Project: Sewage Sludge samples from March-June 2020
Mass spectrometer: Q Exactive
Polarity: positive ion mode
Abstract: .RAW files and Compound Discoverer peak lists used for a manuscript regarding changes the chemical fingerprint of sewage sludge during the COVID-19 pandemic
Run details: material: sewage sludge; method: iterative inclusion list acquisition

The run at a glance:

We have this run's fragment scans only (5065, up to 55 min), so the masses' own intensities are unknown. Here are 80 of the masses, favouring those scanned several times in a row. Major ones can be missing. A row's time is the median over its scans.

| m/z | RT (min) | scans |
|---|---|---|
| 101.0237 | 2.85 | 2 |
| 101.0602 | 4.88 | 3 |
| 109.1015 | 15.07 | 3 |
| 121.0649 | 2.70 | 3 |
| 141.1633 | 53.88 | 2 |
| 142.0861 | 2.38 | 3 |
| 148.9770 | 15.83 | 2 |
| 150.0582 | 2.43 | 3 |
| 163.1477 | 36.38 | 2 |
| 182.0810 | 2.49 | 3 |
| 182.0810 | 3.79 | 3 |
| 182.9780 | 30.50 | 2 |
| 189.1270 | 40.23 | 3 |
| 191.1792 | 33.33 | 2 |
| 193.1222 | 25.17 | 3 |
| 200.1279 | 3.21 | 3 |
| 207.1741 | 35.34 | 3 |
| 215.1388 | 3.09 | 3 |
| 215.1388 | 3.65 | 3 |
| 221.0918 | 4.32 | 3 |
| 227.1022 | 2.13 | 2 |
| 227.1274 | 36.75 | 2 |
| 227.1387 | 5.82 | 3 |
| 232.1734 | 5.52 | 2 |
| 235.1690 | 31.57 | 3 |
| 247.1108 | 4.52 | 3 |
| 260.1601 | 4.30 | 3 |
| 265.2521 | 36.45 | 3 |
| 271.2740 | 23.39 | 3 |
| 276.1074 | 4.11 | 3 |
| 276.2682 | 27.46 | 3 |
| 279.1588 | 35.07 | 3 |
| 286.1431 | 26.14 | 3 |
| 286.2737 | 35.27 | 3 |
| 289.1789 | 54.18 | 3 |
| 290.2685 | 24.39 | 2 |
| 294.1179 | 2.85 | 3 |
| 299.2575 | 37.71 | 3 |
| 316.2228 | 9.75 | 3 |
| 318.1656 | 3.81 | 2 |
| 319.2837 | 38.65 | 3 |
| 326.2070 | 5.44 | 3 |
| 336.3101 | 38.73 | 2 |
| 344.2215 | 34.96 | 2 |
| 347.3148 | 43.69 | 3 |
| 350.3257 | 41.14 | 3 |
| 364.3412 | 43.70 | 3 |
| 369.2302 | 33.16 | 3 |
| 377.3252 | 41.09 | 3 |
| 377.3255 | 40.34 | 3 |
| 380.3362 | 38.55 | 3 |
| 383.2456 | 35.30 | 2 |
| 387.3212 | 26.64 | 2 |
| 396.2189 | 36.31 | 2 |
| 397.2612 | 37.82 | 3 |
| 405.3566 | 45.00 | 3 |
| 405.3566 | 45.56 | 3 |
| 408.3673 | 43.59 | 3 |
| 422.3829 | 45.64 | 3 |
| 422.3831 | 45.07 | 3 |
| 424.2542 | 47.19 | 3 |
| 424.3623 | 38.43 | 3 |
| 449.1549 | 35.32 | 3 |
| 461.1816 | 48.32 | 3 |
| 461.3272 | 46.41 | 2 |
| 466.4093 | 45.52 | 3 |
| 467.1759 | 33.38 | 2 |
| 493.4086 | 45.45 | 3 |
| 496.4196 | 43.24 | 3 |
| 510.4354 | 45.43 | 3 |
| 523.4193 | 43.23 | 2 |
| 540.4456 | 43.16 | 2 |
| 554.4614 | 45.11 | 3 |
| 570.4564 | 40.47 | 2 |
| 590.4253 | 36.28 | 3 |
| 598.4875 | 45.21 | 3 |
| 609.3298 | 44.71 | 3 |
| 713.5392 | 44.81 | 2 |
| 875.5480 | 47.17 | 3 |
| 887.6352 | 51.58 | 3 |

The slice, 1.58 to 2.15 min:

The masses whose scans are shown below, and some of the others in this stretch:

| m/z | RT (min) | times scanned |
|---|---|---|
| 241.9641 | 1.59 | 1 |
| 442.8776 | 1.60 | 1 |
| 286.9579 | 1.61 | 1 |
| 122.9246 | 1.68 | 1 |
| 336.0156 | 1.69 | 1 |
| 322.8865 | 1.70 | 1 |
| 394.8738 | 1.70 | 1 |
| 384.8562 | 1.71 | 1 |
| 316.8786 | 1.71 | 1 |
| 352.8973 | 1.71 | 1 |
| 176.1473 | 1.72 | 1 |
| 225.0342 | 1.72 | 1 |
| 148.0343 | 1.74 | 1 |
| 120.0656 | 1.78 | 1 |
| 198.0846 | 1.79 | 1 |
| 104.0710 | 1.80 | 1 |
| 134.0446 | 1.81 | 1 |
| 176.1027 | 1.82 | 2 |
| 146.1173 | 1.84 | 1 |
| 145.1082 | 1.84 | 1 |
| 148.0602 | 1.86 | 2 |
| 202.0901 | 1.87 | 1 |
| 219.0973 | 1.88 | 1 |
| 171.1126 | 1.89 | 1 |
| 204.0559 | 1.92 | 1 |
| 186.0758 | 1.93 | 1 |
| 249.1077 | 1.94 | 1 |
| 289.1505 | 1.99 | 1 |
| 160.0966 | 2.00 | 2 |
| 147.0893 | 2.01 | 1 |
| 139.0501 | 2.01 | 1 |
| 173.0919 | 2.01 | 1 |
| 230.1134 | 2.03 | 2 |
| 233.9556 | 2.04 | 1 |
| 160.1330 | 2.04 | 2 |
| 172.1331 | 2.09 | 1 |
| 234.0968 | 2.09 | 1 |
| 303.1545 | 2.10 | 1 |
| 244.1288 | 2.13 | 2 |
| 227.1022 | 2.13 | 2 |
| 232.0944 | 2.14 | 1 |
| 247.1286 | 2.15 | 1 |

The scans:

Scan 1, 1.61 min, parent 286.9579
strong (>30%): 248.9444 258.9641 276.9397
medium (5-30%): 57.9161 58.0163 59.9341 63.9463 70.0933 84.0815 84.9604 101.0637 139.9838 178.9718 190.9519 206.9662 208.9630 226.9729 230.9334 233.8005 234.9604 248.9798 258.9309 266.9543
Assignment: Likely inorganic or metal-containing ion.

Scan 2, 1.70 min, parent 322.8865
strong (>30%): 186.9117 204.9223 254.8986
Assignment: Likely inorganic or metal-containing ion.

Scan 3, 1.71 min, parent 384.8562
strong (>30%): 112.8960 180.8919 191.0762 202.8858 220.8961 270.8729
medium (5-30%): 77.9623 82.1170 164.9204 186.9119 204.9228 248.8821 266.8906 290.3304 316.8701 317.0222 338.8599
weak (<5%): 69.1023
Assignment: Likely inorganic or metal-containing ion.

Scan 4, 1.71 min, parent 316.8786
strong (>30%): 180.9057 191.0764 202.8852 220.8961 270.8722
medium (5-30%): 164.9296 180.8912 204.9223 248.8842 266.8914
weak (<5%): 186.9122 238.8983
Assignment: Likely inorganic or metal-containing ion.

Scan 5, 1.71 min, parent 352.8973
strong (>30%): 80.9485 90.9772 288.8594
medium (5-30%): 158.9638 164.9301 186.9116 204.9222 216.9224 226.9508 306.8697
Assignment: Likely inorganic or metal-containing ion.

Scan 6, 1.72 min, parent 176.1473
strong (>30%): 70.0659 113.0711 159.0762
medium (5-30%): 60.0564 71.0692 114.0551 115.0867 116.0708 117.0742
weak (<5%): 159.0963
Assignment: Ion formula C8H19N2O2+; adduct and structure open. The selected precursor is its M+1 isotope peak.

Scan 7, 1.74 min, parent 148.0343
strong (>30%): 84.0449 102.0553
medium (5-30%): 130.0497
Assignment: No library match. No confident formula.

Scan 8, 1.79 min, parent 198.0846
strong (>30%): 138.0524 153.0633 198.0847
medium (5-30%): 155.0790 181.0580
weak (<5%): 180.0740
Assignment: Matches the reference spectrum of Citrulline. Formula C6H13N3O3, ion [M+Na]+, structure NC(=O)NCCCC(N)C(=O)O.
Annotated peaks: m/z 198.0847 C6H13N3NaO3+ (precursor); m/z 181.0580 C6H10N2NaO3+; m/z 180.0740 C6H11N3NaO2+; m/z 155.0790 C5H12N2NaO2+; m/z 153.0633 C5H10N2NaO2+; m/z 138.0524 C5H9NNaO2+

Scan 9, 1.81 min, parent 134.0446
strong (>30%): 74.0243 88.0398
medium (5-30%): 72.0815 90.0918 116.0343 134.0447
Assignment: [M+H]+ of C4H7NO4; probably Aspartic acid, NC(CC(=O)O)C(=O)O or a near isomer.
Annotated peaks: m/z 134.0447 C4H8NO4+ (precursor); m/z 116.0343 C4H6NO3+; m/z 88.0398 C3H6NO2+; m/z 74.0243 C2H4NO2+
Ranked candidates for C4H7NO4 [M+H]+: 0.48 Aspartic acid, NC(CC(=O)O)C(=O)O; 0.52 none of these

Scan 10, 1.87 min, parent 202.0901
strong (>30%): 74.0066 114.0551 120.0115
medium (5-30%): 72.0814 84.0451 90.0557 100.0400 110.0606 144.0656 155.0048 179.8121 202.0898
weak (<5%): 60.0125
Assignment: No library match. No confident formula. Small ions: 114.0551 C5H8NO2+, 110.0606 C6H8NO+, 100.0400 C4H6NO2+, 90.0557 C3H8NO2+, 84.0451 C4H6NO+, 72.0814 C4H10N+.

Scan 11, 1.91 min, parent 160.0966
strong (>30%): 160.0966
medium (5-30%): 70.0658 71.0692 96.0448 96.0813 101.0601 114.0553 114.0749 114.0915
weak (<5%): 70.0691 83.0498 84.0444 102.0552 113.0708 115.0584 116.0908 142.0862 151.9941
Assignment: Ion formula C7H14NO3+; adduct and structure open.
Annotated peaks: m/z 160.0966 C7H14NO3+ (precursor); m/z 142.0862 C7H12NO2+; m/z 114.0915 C6H12NO+; m/z 114.0553 C5H8NO2+; m/z 102.0552 C4H8NO2+; m/z 101.0601 C5H9O2+; m/z 96.0813 C6H10N+; m/z 96.0448 C5H6NO+; m/z 84.0444 C4H6NO+; m/z 83.0498 C5H7O+; m/z 70.0658 C4H8N+

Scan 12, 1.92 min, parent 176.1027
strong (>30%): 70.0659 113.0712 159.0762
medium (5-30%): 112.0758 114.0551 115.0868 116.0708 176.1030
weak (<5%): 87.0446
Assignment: Appears at about the same time as scan 8, and the two masses fit one molecule, C6H13N3O3, as [M+Na]+ there and [M+H]+ here. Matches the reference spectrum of Citrulline. Formula C6H13N3O3, ion [M+H]+, structure C(=O)(O)C(N)CCCNC(N)=O.
Annotated peaks: m/z 176.1030 C6H14N3O3+ (precursor); m/z 159.0762 C6H11N2O3+; m/z 116.0708 C5H10NO2+ from *CCCC(N)C(=O)O; m/z 115.0868 C5H11N2O+; m/z 114.0551 C5H8NO2+; m/z 113.0712 C5H9N2O+; m/z 70.0659 C4H8N+

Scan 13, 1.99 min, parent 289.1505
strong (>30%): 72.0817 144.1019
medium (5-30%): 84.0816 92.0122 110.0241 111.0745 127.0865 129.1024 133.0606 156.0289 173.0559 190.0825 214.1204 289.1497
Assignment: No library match. No confident formula. Small ions: 173.0559 C6H9N2O4+, 144.1019 C7H14NO2+, 129.1024 C6H13N2O+, 127.0865 C6H11N2O+, 110.0241 C5H4NO2+.

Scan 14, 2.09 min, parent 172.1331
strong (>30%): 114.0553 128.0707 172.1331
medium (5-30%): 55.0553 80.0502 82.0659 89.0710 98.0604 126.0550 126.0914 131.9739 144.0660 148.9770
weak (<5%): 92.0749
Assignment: Ion formula C9H18NO2+; adduct and structure open.
Annotated peaks: m/z 172.1331 C9H18NO2+ (precursor); m/z 128.0707 C6H10NO2+; m/z 126.0914 C7H12NO+; m/z 114.0553 C5H8NO2+; m/z 98.0604 C5H8NO+; m/z 82.0659 C5H8N+; m/z 80.0502 C5H6N+; m/z 55.0553 C4H7+

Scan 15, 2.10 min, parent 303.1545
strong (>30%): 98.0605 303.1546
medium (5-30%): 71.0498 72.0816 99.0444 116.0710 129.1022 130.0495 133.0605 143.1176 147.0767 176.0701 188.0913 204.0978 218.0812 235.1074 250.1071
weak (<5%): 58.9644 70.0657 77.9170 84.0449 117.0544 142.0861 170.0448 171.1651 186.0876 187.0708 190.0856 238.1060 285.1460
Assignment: Ion formula C13H23N2O6+; adduct and structure open.
Annotated peaks: m/z 303.1546 C13H23N2O6+ (precursor); m/z 285.1460 C13H21N2O5+; m/z 250.1071 C13H16NO4+; m/z 235.1074 C12H15N2O3+; m/z 218.0812 C12H12NO3+; m/z 188.0913 C8H14NO4+; m/z 176.0701 C10H10NO2+; m/z 170.0448 C7H8NO4+; m/z 147.0767 C5H11N2O3+; m/z 143.1176 C7H15N2O+; m/z 142.0861 C7H12NO2+; m/z 133.0605 C4H9N2O3+; m/z 130.0495 C5H8NO3+; m/z 129.1022 C6H13N2O+; m/z 117.0544 C5H9O3+; m/z 116.0710 C5H10NO2+; m/z 99.0444 C5H7O2+; m/z 98.0605 C5H8NO+; m/z 84.0449 C4H6NO+; m/z 72.0816 C4H10N+; m/z 71.0498 C4H7O+; m/z 70.0657 C4H8N+
Ranked candidates for C13H22N2O6 [M+H]+: 0.18 Mycosporine glutaminol, COC1=C(NC(CO)CCC(N)=O)CC(O)(CO)CC1=O; 0.82 none of these

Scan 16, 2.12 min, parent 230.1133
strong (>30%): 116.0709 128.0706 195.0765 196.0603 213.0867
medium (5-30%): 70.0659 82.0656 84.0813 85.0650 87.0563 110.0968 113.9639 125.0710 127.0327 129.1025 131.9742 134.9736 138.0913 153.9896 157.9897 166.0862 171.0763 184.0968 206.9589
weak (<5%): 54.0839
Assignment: C9H16N3O4+; most likely C9H15N3O4 as [M+H]+. No structure assigned.
Annotated peaks: m/z 213.0867 C9H13N2O4+; m/z 195.0765 C9H11N2O3+; m/z 171.0763 C7H11N2O3+; m/z 138.0913 C8H12NO+; m/z 129.1025 C6H13N2O+; m/z 128.0706 C6H10NO2+; m/z 125.0710 C6H9N2O+; m/z 116.0709 C5H10NO2+; m/z 110.0968 C7H12N+; m/z 87.0563 C3H7N2O+; m/z 85.0650 C5H9O+; m/z 84.0813 C5H10N+; m/z 82.0656 C5H8N+; m/z 70.0659 C4H8N+
Ranked candidates for C9H15N3O4 [M+H]+: 0.36 asparagylproline, NC(=O)CC(N)C(=O)N1CCCC1C(=O)O; 0.64 none of these

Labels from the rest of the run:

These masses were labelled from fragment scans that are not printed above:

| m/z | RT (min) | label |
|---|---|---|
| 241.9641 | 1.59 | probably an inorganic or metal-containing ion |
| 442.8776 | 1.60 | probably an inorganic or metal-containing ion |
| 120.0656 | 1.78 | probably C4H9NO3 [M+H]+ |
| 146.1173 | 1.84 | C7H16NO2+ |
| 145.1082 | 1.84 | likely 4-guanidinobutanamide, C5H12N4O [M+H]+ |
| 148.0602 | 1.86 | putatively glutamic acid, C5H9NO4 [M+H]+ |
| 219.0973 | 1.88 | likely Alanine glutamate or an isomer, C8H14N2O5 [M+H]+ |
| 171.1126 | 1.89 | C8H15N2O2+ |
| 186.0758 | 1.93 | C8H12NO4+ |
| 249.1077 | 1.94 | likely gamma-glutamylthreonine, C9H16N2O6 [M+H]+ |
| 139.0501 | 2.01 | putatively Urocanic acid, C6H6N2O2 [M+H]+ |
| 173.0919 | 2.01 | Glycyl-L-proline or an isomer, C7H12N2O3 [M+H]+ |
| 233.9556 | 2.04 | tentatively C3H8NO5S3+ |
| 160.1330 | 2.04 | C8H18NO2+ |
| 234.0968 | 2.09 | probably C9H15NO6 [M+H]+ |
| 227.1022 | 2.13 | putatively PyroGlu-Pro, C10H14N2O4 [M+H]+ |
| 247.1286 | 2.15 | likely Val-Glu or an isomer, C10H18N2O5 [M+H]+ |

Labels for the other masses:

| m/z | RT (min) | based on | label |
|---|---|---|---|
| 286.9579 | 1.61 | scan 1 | probably an inorganic or metal-containing ion |
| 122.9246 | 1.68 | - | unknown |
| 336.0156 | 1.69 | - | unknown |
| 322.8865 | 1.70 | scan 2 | probably an inorganic or metal-containing ion |
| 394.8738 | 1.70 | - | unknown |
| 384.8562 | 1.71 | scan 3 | probably an inorganic or metal-containing ion |
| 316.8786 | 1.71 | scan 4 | probably an inorganic or metal-containing ion |
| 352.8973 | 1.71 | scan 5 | probably an inorganic or metal-containing ion |
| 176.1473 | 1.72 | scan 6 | perhaps an isotope peak of C8H19N2O2+ |
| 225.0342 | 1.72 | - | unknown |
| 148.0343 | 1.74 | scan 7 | unknown |
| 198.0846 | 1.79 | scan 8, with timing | probably [M+Na]+ of the molecule that gives 176.1027 (putatively Citrulline) |
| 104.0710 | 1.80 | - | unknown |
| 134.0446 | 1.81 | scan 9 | likely Aspartic acid or an isomer, C4H7NO4 [M+H]+ |
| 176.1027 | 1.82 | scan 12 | putatively Citrulline, C6H13N3O3 [M+H]+ |
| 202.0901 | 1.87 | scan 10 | unknown |
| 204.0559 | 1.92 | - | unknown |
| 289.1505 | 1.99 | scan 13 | unknown |
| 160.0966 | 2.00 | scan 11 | C7H14NO3+ |
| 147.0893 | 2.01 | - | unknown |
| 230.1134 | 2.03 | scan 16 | probably C9H15N3O4 [M+H]+ |
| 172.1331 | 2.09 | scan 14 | C9H18NO2+ |
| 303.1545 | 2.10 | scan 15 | C13H23N2O6+ |
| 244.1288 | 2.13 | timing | probably [M+NH4]+ of the molecule that gives 227.1022 (putatively PyroGlu-Pro) |
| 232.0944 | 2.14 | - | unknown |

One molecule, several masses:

- At 1.82 min, 2 masses probably come from one molecule, putatively Citrulline (C6H13N3O3): 176.1027 [M+H]+ and 198.0846 [M+Na]+.
- At 2.13 min, 2 masses probably come from one molecule, putatively PyroGlu-Pro (C10H14N2O4): 227.1022 [M+H]+ and 244.1288 [M+NH4]+.